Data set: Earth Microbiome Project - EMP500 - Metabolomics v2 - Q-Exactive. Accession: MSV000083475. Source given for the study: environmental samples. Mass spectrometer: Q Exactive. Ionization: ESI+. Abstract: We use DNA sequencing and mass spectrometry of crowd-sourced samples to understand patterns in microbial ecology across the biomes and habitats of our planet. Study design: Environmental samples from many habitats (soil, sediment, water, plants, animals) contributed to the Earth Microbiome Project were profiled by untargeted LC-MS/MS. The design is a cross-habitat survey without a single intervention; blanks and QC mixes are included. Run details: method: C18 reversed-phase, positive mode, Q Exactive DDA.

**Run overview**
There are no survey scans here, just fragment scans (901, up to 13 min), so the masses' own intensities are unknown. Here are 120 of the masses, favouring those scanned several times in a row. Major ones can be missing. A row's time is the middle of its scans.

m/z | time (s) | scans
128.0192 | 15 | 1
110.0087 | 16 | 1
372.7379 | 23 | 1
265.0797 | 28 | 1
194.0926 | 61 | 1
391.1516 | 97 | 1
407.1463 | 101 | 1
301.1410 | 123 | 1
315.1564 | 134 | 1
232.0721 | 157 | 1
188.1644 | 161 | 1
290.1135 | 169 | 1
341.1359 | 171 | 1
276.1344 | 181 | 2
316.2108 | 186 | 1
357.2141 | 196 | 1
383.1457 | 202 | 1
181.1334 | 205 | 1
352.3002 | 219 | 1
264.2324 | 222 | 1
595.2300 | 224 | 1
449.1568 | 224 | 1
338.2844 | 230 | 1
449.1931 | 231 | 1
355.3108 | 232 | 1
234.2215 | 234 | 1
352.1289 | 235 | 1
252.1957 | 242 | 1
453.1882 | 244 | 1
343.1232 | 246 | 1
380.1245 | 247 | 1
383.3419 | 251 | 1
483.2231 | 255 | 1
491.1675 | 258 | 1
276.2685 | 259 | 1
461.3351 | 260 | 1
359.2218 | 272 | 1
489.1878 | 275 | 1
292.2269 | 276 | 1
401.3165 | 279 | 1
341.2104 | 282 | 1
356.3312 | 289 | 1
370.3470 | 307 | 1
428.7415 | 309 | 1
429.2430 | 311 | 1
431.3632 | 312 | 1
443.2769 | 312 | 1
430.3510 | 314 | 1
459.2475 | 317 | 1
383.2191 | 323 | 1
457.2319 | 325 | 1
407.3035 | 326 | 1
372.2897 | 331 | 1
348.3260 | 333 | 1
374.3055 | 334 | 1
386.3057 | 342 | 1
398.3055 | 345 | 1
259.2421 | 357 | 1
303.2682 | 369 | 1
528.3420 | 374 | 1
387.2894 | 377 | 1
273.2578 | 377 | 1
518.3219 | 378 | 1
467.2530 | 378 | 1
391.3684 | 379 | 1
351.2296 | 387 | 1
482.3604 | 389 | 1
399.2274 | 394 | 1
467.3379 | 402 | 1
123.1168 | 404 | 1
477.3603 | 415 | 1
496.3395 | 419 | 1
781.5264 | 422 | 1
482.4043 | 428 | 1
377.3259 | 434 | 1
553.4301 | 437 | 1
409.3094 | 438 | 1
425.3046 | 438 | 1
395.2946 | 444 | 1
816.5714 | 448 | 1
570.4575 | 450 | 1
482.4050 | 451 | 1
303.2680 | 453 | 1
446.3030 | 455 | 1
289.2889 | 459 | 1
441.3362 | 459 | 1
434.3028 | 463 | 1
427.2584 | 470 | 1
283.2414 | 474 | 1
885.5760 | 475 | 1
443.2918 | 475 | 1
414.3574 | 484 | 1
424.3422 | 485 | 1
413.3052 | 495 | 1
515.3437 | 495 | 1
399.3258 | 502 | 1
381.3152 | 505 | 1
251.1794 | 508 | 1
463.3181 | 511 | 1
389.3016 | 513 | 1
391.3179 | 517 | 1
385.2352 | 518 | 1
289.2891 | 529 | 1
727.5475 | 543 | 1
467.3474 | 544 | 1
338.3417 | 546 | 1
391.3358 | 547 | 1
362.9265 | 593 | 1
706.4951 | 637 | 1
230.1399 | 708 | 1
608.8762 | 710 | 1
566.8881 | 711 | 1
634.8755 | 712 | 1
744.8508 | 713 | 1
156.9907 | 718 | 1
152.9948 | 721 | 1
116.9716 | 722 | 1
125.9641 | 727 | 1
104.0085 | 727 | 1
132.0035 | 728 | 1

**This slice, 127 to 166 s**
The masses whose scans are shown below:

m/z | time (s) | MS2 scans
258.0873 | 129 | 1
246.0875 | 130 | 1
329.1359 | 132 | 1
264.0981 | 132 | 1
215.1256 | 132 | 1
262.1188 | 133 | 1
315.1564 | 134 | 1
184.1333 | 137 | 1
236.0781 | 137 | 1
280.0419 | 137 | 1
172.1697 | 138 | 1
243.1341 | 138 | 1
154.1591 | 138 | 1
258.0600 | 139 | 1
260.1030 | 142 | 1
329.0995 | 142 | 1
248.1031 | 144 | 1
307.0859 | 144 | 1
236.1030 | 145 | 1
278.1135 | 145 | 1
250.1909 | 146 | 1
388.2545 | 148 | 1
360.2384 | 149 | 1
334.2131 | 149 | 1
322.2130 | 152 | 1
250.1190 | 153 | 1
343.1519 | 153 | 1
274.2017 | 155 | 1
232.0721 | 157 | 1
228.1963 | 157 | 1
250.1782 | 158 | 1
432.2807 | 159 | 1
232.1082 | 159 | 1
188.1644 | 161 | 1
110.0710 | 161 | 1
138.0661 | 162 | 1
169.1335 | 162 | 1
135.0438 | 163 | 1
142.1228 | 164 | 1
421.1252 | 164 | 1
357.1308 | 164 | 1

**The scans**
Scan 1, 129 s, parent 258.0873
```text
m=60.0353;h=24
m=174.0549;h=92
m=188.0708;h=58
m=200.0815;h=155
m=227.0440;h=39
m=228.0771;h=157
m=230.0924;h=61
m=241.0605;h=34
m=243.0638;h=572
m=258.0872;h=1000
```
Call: C13H12N3O3+; most likely C13H11N3O3 as [M+H]+. No structure assigned. Confidence 0.88.
Annotated peaks:
  258.0872: C13H12N3O3+ precursor
  243.0638: C12H9N3O3+•
  241.0605: C13H9N2O3+ loss of NH3
  230.0924: C12H12N3O2+ loss of CO
  228.0771: C12H10N3O2+ loss of CH2O
  200.0815: C11H10N3O+ loss of C2H2O2
  188.0708: C11H10NO2+ loss of C2H2N2O
  174.0549: C10H8NO2+ loss of C3H4N2O

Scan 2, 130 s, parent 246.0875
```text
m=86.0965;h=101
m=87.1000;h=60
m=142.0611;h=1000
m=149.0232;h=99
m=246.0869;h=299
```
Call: The ion is C12H12N3O3+. Another ion of the same compound would help confirm this. Confidence 0.91.
Annotated peaks:
  246.0869: C12H12N3O3+ precursor
  149.0232: C8H5O3+ loss of C4H7N3
  142.0611: C5H8N3O2+

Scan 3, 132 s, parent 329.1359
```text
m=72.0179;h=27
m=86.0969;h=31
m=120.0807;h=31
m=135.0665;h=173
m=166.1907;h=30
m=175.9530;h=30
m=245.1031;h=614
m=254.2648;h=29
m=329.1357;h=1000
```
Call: Tentative formulas, best first: C15H17N6O3+, score 0.55. The first would be C15H16N6O3 as [M+H]+. If C15H17N6O3+: assigned ions: 245.1031 C12H13N4O2+, 135.0665 C6H7N4+, 120.0807 C8H10N+, 86.0969 C5H12N+. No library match.

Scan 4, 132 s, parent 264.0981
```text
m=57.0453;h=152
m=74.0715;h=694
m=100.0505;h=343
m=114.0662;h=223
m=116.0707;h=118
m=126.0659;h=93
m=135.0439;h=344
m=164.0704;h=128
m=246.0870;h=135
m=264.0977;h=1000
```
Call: The ion is C12H14N3O4+. Confidence 0.95.
Annotated peaks:
  264.0977: C12H14N3O4+ precursor
  246.0870: C12H12N3O3+ loss of H2O
  164.0704: C9H10NO2+
  135.0439: C8H7O2+
  126.0659: C5H8N3O+
  116.0707: C5H10NO2+
  114.0662: C4H8N3O+
  100.0505: C3H6N3O+
  57.0453: C2H5N2+

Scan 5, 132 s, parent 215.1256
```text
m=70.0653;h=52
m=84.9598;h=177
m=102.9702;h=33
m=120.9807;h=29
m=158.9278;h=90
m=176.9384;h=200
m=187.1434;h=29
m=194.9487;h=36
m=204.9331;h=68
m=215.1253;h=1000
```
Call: Likely inorganic or metal-containing ion. Confidence 0.80.

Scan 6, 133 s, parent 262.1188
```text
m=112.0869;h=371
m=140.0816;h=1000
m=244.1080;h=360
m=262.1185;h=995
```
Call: The ion is C13H16N3O3+. Confidence 0.95.
Annotated peaks:
  262.1185: C13H16N3O3+ precursor
  244.1080: C13H14N3O2+ loss of H2O
  140.0816: C6H10N3O+
  112.0869: C5H10N3+

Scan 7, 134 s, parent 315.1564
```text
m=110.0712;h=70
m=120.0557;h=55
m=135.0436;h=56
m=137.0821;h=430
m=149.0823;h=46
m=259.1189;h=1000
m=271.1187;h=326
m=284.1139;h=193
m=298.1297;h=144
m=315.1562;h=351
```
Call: C15H19N6O2+; most likely C15H18N6O2 as [M+H]+. No structure assigned. Confidence 0.84. Likely class: Benzodioxoles.
Annotated peaks:
  315.1562: C15H19N6O2+ precursor
  298.1297: C15H16N5O2+ loss of NH3
  284.1139: C14H14N5O2+ loss of CH5N
  271.1187: C14H15N4O2+ loss of CH4N2
  259.1189: C13H15N4O2+ loss of C2H4N2
  149.0823: C7H9N4+
  137.0821: C6H9N4+
  135.0436: C8H7O2+
  120.0557: C6H6N3+
  110.0712: C5H8N3+

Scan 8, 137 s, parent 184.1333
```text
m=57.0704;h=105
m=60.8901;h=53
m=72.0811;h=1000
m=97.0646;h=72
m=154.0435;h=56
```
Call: C10H18NO2+; most likely C10H17NO2 as [M+H]+. No structure assigned. Confidence 0.81.
Annotated peaks:
  97.0646: C6H9O+ loss of C4H9NO
  72.0811: C4H10N+
  57.0704: C4H9+

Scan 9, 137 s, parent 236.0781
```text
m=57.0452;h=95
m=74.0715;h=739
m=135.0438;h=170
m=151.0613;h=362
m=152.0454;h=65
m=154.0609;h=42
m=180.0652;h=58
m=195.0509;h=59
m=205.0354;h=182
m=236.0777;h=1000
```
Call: C9H10N5O3+; most likely C9H9N5O3 as [M+H]+. No structure assigned. A better scan would help confirm this. Confidence 0.84.
Annotated peaks:
  236.0777: C9H10N5O3+ precursor
  205.0354: C8H5N4O3+ loss of CH5N
  195.0509: C7H7N4O3+ loss of C2H3N
  154.0609: C6H8N3O2+ loss of C3H2N2O
  152.0454: C6H6N3O2+ loss of C3H4N2O
  151.0613: C6H7N4O+ loss of C3H3NO2
  57.0452: C2H5N2+

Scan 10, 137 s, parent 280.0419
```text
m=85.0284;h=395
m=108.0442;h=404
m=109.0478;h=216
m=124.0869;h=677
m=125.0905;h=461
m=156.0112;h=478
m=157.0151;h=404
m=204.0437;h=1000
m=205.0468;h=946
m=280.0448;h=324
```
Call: Elutes with scan 9, and the two masses fit one molecule, C9H9N5O3, as [M+H]+ there and [M+2Na-H]+ here. From this scan alone: Tentative formulas, best first: C8H14N3O4S2+, score 0.55. The first would be C8H13N3O4S2 as [M+H]+. If C8H14N3O4S2+: assigned product ions: 205.0468 C7H13N2OS2+, 204.0437 C6H10N3O3S+, 156.0112 C6H6NO2S+, 124.0869 C6H10N3+, 108.0442 C6H6NO+, 85.0284 C4H5O2+. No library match.

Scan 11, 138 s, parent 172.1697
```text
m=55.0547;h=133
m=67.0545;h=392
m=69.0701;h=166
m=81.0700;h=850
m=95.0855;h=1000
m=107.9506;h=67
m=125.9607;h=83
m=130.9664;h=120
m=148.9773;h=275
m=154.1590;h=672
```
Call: C10H22NO+; most likely C10H21NO as [M+H]+. No structure assigned. Confidence 0.90.
Annotated peaks:
  154.1590: C10H20N+ loss of H2O
  95.0855: C7H11+
  81.0700: C6H9+
  69.0701: C5H9+
  67.0545: C5H7+
  55.0547: C4H7+

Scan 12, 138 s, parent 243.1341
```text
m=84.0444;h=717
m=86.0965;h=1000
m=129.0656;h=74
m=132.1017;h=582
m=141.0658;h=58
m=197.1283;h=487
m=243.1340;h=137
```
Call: Level 3: related to the [M+H]+ ion of Pyroglutamylvaline, CC(C)C(NC(=O)C1CCC(=O)N1)C(=O)O, with +CH2 (+14.0157 Da). (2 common, 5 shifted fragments) Likely C11H18N2O4, observed as [M+H]+. Probably one more CH2 (methylated form or homolog); the site is not known. The link is tentative.
Annotated peaks:
  243.1340: C11H19N2O4+ precursor
  197.1283: C10H17N2O2+ loss of CH2O2
  132.1017: C6H14NO2+
  129.0656: C5H9N2O2+
  86.0965: C5H12N+
  84.0444: C4H6NO+

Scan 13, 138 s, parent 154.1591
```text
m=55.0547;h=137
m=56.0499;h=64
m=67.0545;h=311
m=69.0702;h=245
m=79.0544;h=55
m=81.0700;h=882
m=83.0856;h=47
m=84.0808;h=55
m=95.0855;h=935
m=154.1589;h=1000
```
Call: Elutes with scan 11, and the two masses fit one molecule, C10H21NO, as [M+H]+ there and [M+H-H2O]+ here. The ion is then C10H20N+.
Annotated peaks:
  154.1589: C10H20N+ precursor
  95.0855: C7H11+ loss of C3H9N
  84.0808: C5H10N+ loss of C5H10
  83.0856: C6H11+ loss of C4H9N
  81.0700: C6H9+ loss of C4H11N
  79.0544: C6H7+
  69.0702: C5H9+ loss of C5H11N
  67.0545: C5H7+ loss of C5H13N
  56.0499: C3H6N+ loss of C7H14
  55.0547: C4H7+ loss of C6H13N

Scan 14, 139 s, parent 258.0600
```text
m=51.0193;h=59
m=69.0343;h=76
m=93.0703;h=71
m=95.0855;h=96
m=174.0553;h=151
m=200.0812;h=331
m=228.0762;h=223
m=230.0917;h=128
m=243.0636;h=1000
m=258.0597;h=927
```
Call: Appears at about the same time as scan 9, and together they fit one molecule, C9H9N5O3, as [M+H]+ there and [M+Na]+ here. That would make the ion C9H9N5NaO3+.

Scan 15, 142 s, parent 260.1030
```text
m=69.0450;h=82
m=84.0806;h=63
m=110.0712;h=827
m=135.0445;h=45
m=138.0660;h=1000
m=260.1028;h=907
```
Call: Best ion formula, uncertain: C13H14N3O3+. Confidence 0.68.
Annotated peaks:
  260.1028: C13H14N3O3+ precursor
  138.0660: C6H8N3O+
  135.0445: C8H7O2+
  110.0712: C5H8N3+
  84.0806: C5H10N+
  69.0450: C3H5N2+

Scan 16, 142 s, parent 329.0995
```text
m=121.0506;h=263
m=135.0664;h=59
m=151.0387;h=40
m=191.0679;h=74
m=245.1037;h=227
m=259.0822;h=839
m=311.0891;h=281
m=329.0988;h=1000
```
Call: Precursor loses H2O to 311.0891. Tentative formulas, best first: C14H13N6O4+, score 0.73. The first would be C14H12N6O4 as [M+H]+. If C14H13N6O4+: fragment formulas: 311.0891 C14H11N6O3+, 259.0822 C12H11N4O3+, 245.1037 C12H13N4O2+, 191.0679 C7H7N6O+, 151.0387 C8H7O3+, 135.0664 C6H7N4+, 121.0506 C5H5N4+. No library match.

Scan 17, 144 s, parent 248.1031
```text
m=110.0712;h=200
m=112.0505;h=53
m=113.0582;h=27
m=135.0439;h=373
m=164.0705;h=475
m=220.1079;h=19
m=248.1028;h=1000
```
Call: C12H14N3O3+; most likely C12H13N3O3 as [M+H]+. No structure assigned. Confidence 0.97.
Annotated peaks:
  248.1028: C12H14N3O3+ precursor
  220.1079: C11H14N3O2+ loss of CO
  164.0705: C9H10NO2+ loss of C3H4N2O
  135.0439: C8H7O2+
  112.0505: C4H6N3O+
  110.0712: C5H8N3+

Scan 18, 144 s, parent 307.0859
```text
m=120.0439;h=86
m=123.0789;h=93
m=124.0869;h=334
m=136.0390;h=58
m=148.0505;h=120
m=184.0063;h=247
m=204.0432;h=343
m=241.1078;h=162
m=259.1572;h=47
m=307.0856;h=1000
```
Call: [M+H]+ of C13H14N4O3S, probably Cc1cc(C)nc(NS(=O)(=O)c2ccc(NC=O)cc2)n1. Confidence 0.71. Likely class: Benzene and substituted derivatives.
Chance of each structure for C13H14N4O3S [M+H]+:
  Cc1cc(C)nc(NS(=O)(=O)c2ccc(NC=O)cc2)n1, p=0.71
  not listed, p=0.29
Annotated peaks:
  307.0856: C13H15N4O3S+ precursor
  241.1078: C13H13N4O+ loss of H2O2S
  204.0432: C6H10N3O3S+
  184.0063: C7H6NO3S+
  148.0505: C7H6N3O+
  136.0390: C7H6NO2+
  124.0869: C6H10N3+
  123.0789: C6H9N3+•
  120.0439: C7H6NO+

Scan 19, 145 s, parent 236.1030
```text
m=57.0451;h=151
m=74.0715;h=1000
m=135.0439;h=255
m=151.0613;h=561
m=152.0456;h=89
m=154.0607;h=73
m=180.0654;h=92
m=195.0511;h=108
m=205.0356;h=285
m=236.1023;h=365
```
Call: Small ions: 154.0607 C6H8N3O2+, 152.0456 C6H6N3O2+, 74.0715 C2H8N3+, 57.0451 C2H5N2+. No formula scored well. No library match.

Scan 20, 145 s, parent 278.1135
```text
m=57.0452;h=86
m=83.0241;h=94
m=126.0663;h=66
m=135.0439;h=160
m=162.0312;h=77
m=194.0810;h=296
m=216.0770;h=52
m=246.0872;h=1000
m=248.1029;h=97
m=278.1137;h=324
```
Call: C13H16N3O4+; most likely C13H15N3O4 as [M+H]+. No structure assigned. Confidence 0.95.
Annotated peaks:
  278.1137: C13H16N3O4+ precursor
  248.1029: C12H14N3O3+ loss of CH2O
  246.0872: C12H12N3O3+ loss of CH4O
  216.0770: C11H10N3O2+ loss of C2H6O2
  194.0810: C10H12NO3+ loss of C3H4N2O
  135.0439: C8H7O2+
  126.0663: C5H8N3O+
  83.0241: C3H3N2O+
  57.0452: C2H5N2+

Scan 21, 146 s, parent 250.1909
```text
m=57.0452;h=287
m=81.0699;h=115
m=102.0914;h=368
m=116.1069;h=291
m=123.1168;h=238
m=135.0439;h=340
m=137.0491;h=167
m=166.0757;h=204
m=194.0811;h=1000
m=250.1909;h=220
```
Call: Small ions: 123.1168 C9H15+, 116.1069 C6H14NO+, 102.0914 C5H12NO+, 81.0699 C6H9+, 57.0452 C2H5N2+. No formula scored well. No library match.

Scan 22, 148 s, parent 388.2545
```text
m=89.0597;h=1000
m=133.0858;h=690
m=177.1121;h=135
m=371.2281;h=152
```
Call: Octaethylene glycol, OCCOCCOCCOCCOCCOCCOCCOCCO; C16H34O9, [M+NH4]+. No standard was run. Confidence 0.91. Likely class: Organooxygen compounds.
Chance of each structure for C16H34O9 [M+NH4]+:
  Octaethylene glycol, OCCOCCOCCOCCOCCOCCOCCOCCO, p=0.91
  not listed, p=0.09
Annotated peaks:
  371.2281: C16H35O9+ loss of NH3
  177.1121: C8H17O4+
  133.0858: C6H13O3+
  89.0597: C4H9O2+

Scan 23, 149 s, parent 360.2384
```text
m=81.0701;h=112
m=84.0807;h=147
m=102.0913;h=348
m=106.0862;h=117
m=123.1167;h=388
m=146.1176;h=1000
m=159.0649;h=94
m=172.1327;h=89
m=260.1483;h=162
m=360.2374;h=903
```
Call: C18H34NO6+; most likely C18H33NO6 as [M+H]+. No structure assigned. Confidence 0.97.
Chance of each structure for C18H33NO6 [M+H]+:
  COC(=O)CCC(=O)OC1CC(C)(C)N(OCC(C)(C)O)C(C)(C)C1, p=0.04
  CC(C)(O)CON1C(C)(C)CC(OC(=O)CCCC(=O)O)CC1(C)C, p=0.03
  CC1(C)CC(O)CC(C)(C)N1CCOCCOC(=O)CCCC(=O)O (in silico), p=0.03
  not listed, p=0.90
Annotated peaks:
  360.2374: C18H34NO6+ precursor
  260.1483: C12H22NO5+
  172.1327: C9H18NO2+
  159.0649: C7H11O4+
  146.1176: C7H16NO2+
  123.1167: C9H15+
  106.0862: C4H12NO2+
  102.0913: C5H12NO+
  84.0807: C5H10N+
  81.0701: C6H9+

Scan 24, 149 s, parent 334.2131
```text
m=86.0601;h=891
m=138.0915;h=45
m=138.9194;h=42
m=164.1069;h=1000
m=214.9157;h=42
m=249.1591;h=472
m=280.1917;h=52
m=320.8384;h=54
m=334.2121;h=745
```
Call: C18H28N3O3+; most likely C18H27N3O3 as [M+H]+. No structure assigned. Confidence 0.81.
Annotated peaks:
  334.2121: C18H28N3O3+ precursor
  249.1591: C14H21N2O2+ loss of C4H7NO
  164.1069: C10H14NO+
  138.0915: C8H12NO+
  86.0601: C4H8NO+

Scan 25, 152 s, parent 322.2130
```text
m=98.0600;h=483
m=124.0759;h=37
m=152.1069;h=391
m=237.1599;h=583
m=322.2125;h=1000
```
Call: C17H28N3O3+; most likely C17H27N3O3 as [M+H]+. No structure assigned. Confidence 0.73.
Annotated peaks:
  322.2125: C17H28N3O3+ precursor
  237.1599: C13H21N2O2+ loss of C4H7NO
  152.1069: C9H14NO+
  124.0759: C7H10NO+
  98.0600: C5H8NO+

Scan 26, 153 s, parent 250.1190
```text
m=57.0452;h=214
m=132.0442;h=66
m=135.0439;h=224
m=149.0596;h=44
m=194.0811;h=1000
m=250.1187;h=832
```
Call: Precursor ion composition C12H16N3O3+; no structure assigned.
Annotated peaks:
  250.1187: C12H16N3O3+ precursor
  194.0811: C10H12NO3+ loss of C2H4N2
  149.0596: C9H9O2+
  135.0439: C8H7O2+
  132.0442: C8H6NO+
  57.0452: C2H5N2+

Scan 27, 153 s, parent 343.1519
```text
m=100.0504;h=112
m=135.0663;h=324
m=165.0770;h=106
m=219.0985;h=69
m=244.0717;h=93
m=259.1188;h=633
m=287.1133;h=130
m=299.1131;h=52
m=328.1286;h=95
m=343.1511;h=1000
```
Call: Small ions: 135.0663 C6H7N4+, 100.0504 C3H6N3O+. No formula scored well. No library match.

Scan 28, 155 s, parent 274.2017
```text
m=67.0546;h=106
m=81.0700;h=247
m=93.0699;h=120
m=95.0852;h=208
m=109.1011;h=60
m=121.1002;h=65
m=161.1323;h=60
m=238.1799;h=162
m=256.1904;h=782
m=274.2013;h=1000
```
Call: C14H28NO4+; most likely C14H27NO4 as [M+H]+. No structure assigned. Confidence 0.80.
Annotated peaks:
  274.2013: C14H28NO4+ precursor
  256.1904: C14H26NO3+ loss of H2O
  238.1799: C14H24NO2+ loss of 2 H2O
  161.1323: C12H17+
  109.1011: C8H13+
  95.0852: C7H11+
  93.0699: C7H9+
  81.0700: C6H9+
  67.0546: C5H7+

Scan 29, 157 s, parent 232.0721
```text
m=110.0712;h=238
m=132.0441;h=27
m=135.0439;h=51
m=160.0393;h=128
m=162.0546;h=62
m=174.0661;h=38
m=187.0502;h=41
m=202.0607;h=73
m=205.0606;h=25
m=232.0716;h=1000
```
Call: Precursor loses HCN to 205.0606, CH2O to 202.0607, CH3NO to 187.0502. Tentative formulas, best first: C11H10N3O3+, score 0.54. The first would be C11H9N3O3 as [M+H]+. If C11H10N3O3+: peaks explained: 205.0606 C10H9N2O3+, 202.0607 C10H8N3O2+, 187.0502 C10H7N2O2+, 174.0661 C9H8N3O+, 162.0546 C9H8NO2+, 160.0393 C9H6NO2+, 135.0439 C8H7O2+, 132.0441 C8H6NO+. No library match.

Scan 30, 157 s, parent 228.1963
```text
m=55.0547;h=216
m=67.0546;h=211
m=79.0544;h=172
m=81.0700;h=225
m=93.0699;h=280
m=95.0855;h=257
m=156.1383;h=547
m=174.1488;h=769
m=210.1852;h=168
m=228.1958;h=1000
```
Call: The ion is C13H26NO2+. Confidence 0.98.
Annotated peaks:
  228.1958: C13H26NO2+ precursor
  210.1852: C13H24NO+ loss of H2O
  174.1488: C9H20NO2+ loss of C4H6
  156.1383: C9H18NO+ loss of C4H8O
  95.0855: C7H11+
  93.0699: C7H9+
  81.0700: C6H9+
  79.0544: C6H7+
  67.0546: C5H7+
  55.0547: C4H7+

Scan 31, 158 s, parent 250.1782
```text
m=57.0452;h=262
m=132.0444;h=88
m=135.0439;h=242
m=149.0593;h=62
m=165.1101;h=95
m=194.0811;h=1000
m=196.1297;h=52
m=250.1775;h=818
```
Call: The ion is C13H25NNaO2+. Another ion of the same compound would help confirm this.

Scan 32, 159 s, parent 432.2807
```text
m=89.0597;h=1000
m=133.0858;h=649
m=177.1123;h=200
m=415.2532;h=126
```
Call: [M+NH4]+ of C18H38O10, probably Nonaethylene glycol, OCCOCCOCCOCCOCCOCCOCCOCCOCCO. Confidence 0.88. Likely class: Organooxygen compounds.
Chance of each structure for C18H38O10 [M+NH4]+:
  Nonaethylene glycol, OCCOCCOCCOCCOCCOCCOCCOCCOCCO, p=0.88
  not listed, p=0.12
Annotated peaks:
  415.2532: C18H39O10+ loss of NH3
  177.1123: C8H17O4+
  133.0858: C6H13O3+
  89.0597: C4H9O2+

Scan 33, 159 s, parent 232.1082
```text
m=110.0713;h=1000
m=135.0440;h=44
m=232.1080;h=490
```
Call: C12H14N3O2+; most likely C12H13N3O2 as [M+H]+. No structure assigned. Confidence 0.98. Likely class: Benzodioxoles.
Chance of each structure for C12H13N3O2 [M+H]+:
  Preclathridine A, Cn1cc(Cc2ccc3c(c2)OCO3)nc1N, p=0.22
  4-(1,3-benzodioxol-5-ylmethyl)-5-methyl-1H-imidazol-2-amine, Cc1[nH]c(N)nc1Cc1ccc2c(c1)OCO2, p=0.22
  not listed, p=0.56
Annotated peaks:
  232.1080: C12H14N3O2+ precursor
  135.0440: C8H7O2+ loss of C4H7N3
  110.0713: C5H8N3+

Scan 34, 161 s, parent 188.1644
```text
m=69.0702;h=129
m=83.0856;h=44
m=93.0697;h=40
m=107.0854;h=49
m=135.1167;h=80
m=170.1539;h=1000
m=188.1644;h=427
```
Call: The ion is C10H22NO2+. Confidence 1.00.
Annotated peaks:
  188.1644: C10H22NO2+ precursor
  170.1539: C10H20NO+ loss of H2O
  135.1167: C10H15+ loss of 2 H2O + NH3
  107.0854: C8H11+
  93.0697: C7H9+
  83.0856: C6H11+
  69.0702: C5H9+

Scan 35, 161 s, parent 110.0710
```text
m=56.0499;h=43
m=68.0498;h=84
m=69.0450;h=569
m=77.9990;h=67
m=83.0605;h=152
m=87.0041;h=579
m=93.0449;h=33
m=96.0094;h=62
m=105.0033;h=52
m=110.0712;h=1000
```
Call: Best ion formula, uncertain: C5H8N3+. Confidence 0.76.
Annotated peaks:
  110.0712: C5H8N3+ precursor
  93.0449: C5H5N2+ loss of NH3
  83.0605: C4H7N2+ loss of HCN
  69.0450: C3H5N2+ loss of C2H3N
  68.0498: C4H6N+ loss of CH2N2
  56.0499: C3H6N+ loss of C2H2N2

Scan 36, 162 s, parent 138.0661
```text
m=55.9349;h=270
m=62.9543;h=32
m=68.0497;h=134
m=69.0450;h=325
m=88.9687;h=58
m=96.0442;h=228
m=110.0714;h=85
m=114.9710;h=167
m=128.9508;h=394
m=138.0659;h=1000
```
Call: The ion is C6H8N3O+. A better scan would help confirm this.

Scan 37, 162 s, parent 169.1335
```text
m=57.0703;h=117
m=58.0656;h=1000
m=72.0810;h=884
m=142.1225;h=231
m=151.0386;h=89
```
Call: C9H17N2O+; most likely C9H16N2O as [M+H]+. No structure assigned. Confidence 0.95.
Annotated peaks:
  142.1225: C8H16NO+ loss of HCN
  72.0810: C4H10N+ loss of C5H7NO
  58.0656: C3H8N+
  57.0703: C4H9+

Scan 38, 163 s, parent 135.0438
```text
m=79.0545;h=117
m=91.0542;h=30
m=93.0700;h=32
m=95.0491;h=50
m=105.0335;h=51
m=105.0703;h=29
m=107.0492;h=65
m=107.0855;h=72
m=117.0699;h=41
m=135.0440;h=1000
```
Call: The ion is C8H7O2+. Confidence 1.00.
Annotated peaks:
  135.0440: C8H7O2+ precursor
  107.0492: C7H7O+ loss of CO
  105.0335: C7H5O+ loss of CH2O
  91.0542: C7H7+ loss of CO2
  79.0545: C6H7+ loss of C2O2

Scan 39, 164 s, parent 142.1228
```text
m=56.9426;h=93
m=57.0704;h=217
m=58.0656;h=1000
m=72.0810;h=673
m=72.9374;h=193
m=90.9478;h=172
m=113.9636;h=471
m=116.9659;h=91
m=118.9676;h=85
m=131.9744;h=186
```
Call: C8H16NO+; most likely C8H15NO as [M+H]+. No structure assigned. Confidence 0.84.
Annotated peaks:
  72.0810: C4H10N+ loss of C4H6O
  58.0656: C3H8N+ loss of C5H8O
  57.0704: C4H9+ loss of C4H7NO

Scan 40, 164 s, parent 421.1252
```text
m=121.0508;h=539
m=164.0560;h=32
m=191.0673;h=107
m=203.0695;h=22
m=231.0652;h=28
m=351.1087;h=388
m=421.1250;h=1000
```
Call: Small ions: 121.0508 C5H5N4+. Tentative formulas, best first: C20H17N6O5+, score 0.12. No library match.

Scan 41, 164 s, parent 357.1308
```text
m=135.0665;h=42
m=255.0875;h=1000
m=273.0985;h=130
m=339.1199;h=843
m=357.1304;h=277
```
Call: Precursor loses H2O to 339.1199. No formula scored well. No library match.

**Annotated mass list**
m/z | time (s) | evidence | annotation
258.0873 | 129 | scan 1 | probably C13H11N3O3 [M+H]+
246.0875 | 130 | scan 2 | probably C12H12N3O3+
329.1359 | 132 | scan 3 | no label
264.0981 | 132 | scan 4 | C12H14N3O4+
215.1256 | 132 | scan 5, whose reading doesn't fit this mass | no label
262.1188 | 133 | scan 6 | C13H16N3O3+
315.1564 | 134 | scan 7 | probably C15H18N6O2 [M+H]+
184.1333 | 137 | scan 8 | probably C10H17NO2 [M+H]+
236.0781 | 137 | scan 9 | probably C9H9N5O3 [M+H]+
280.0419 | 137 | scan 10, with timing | probably [M+2Na-H]+ of the molecule that gives 236.0781 (C9H9N5O3)
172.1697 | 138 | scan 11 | probably C10H21NO [M+H]+
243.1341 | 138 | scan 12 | probably C11H18N2O4 [M+H]+
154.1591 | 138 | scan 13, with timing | probably [M+H-H2O]+ of the molecule that gives 172.1697 (C10H21NO)
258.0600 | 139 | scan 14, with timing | probably [M+Na]+ of the molecule that gives 236.0781 (C9H9N5O3)
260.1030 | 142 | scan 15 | tentatively C13H14N3O3+
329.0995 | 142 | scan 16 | no label
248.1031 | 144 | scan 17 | probably C12H13N3O3 [M+H]+
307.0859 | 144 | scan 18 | likely Cc1cc(C)nc(NS(=O)(=O)c2ccc(NC=O)cc2)n1, C13H14N4O3S [M+H]+
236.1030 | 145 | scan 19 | no label
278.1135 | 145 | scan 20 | probably C13H15N3O4 [M+H]+
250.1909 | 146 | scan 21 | no label
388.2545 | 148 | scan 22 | Octaethylene glycol, C16H34O9 [M+NH4]+, usually a lab contaminant
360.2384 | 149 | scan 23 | probably C18H33NO6 [M+H]+
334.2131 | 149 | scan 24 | probably C18H27N3O3 [M+H]+
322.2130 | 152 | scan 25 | probably C17H27N3O3 [M+H]+
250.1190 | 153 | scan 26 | C12H16N3O3+
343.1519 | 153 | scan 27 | no label
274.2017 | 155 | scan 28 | probably C14H27NO4 [M+H]+
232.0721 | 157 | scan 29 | no label
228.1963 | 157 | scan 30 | C13H26NO2+
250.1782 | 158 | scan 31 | probably C13H25NNaO2+
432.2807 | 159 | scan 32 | likely Nonaethylene glycol, C18H38O10 [M+NH4]+, usually a lab contaminant
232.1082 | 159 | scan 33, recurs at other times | probably C12H13N3O2 [M+H]+ (perhaps background, or a peak's tail)
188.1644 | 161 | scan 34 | C10H22NO2+
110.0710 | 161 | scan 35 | tentatively C5H8N3+
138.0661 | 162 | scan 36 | probably C6H8N3O+
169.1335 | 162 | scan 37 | probably C9H16N2O [M+H]+
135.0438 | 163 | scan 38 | C8H7O2+
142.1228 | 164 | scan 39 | probably C8H15NO [M+H]+
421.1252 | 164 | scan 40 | no label
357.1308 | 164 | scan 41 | no label

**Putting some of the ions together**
- At 137 s, 3 masses probably come from one molecule, C9H9N5O3: 236.0781 [M+H]+, 258.0600 [M+Na]+ and 280.0419 [M+2Na-H]+.
- At 138 s, 2 masses probably come from one molecule, C10H21NO: 172.1697 [M+H]+ and 154.1591 [M+H-H2O]+.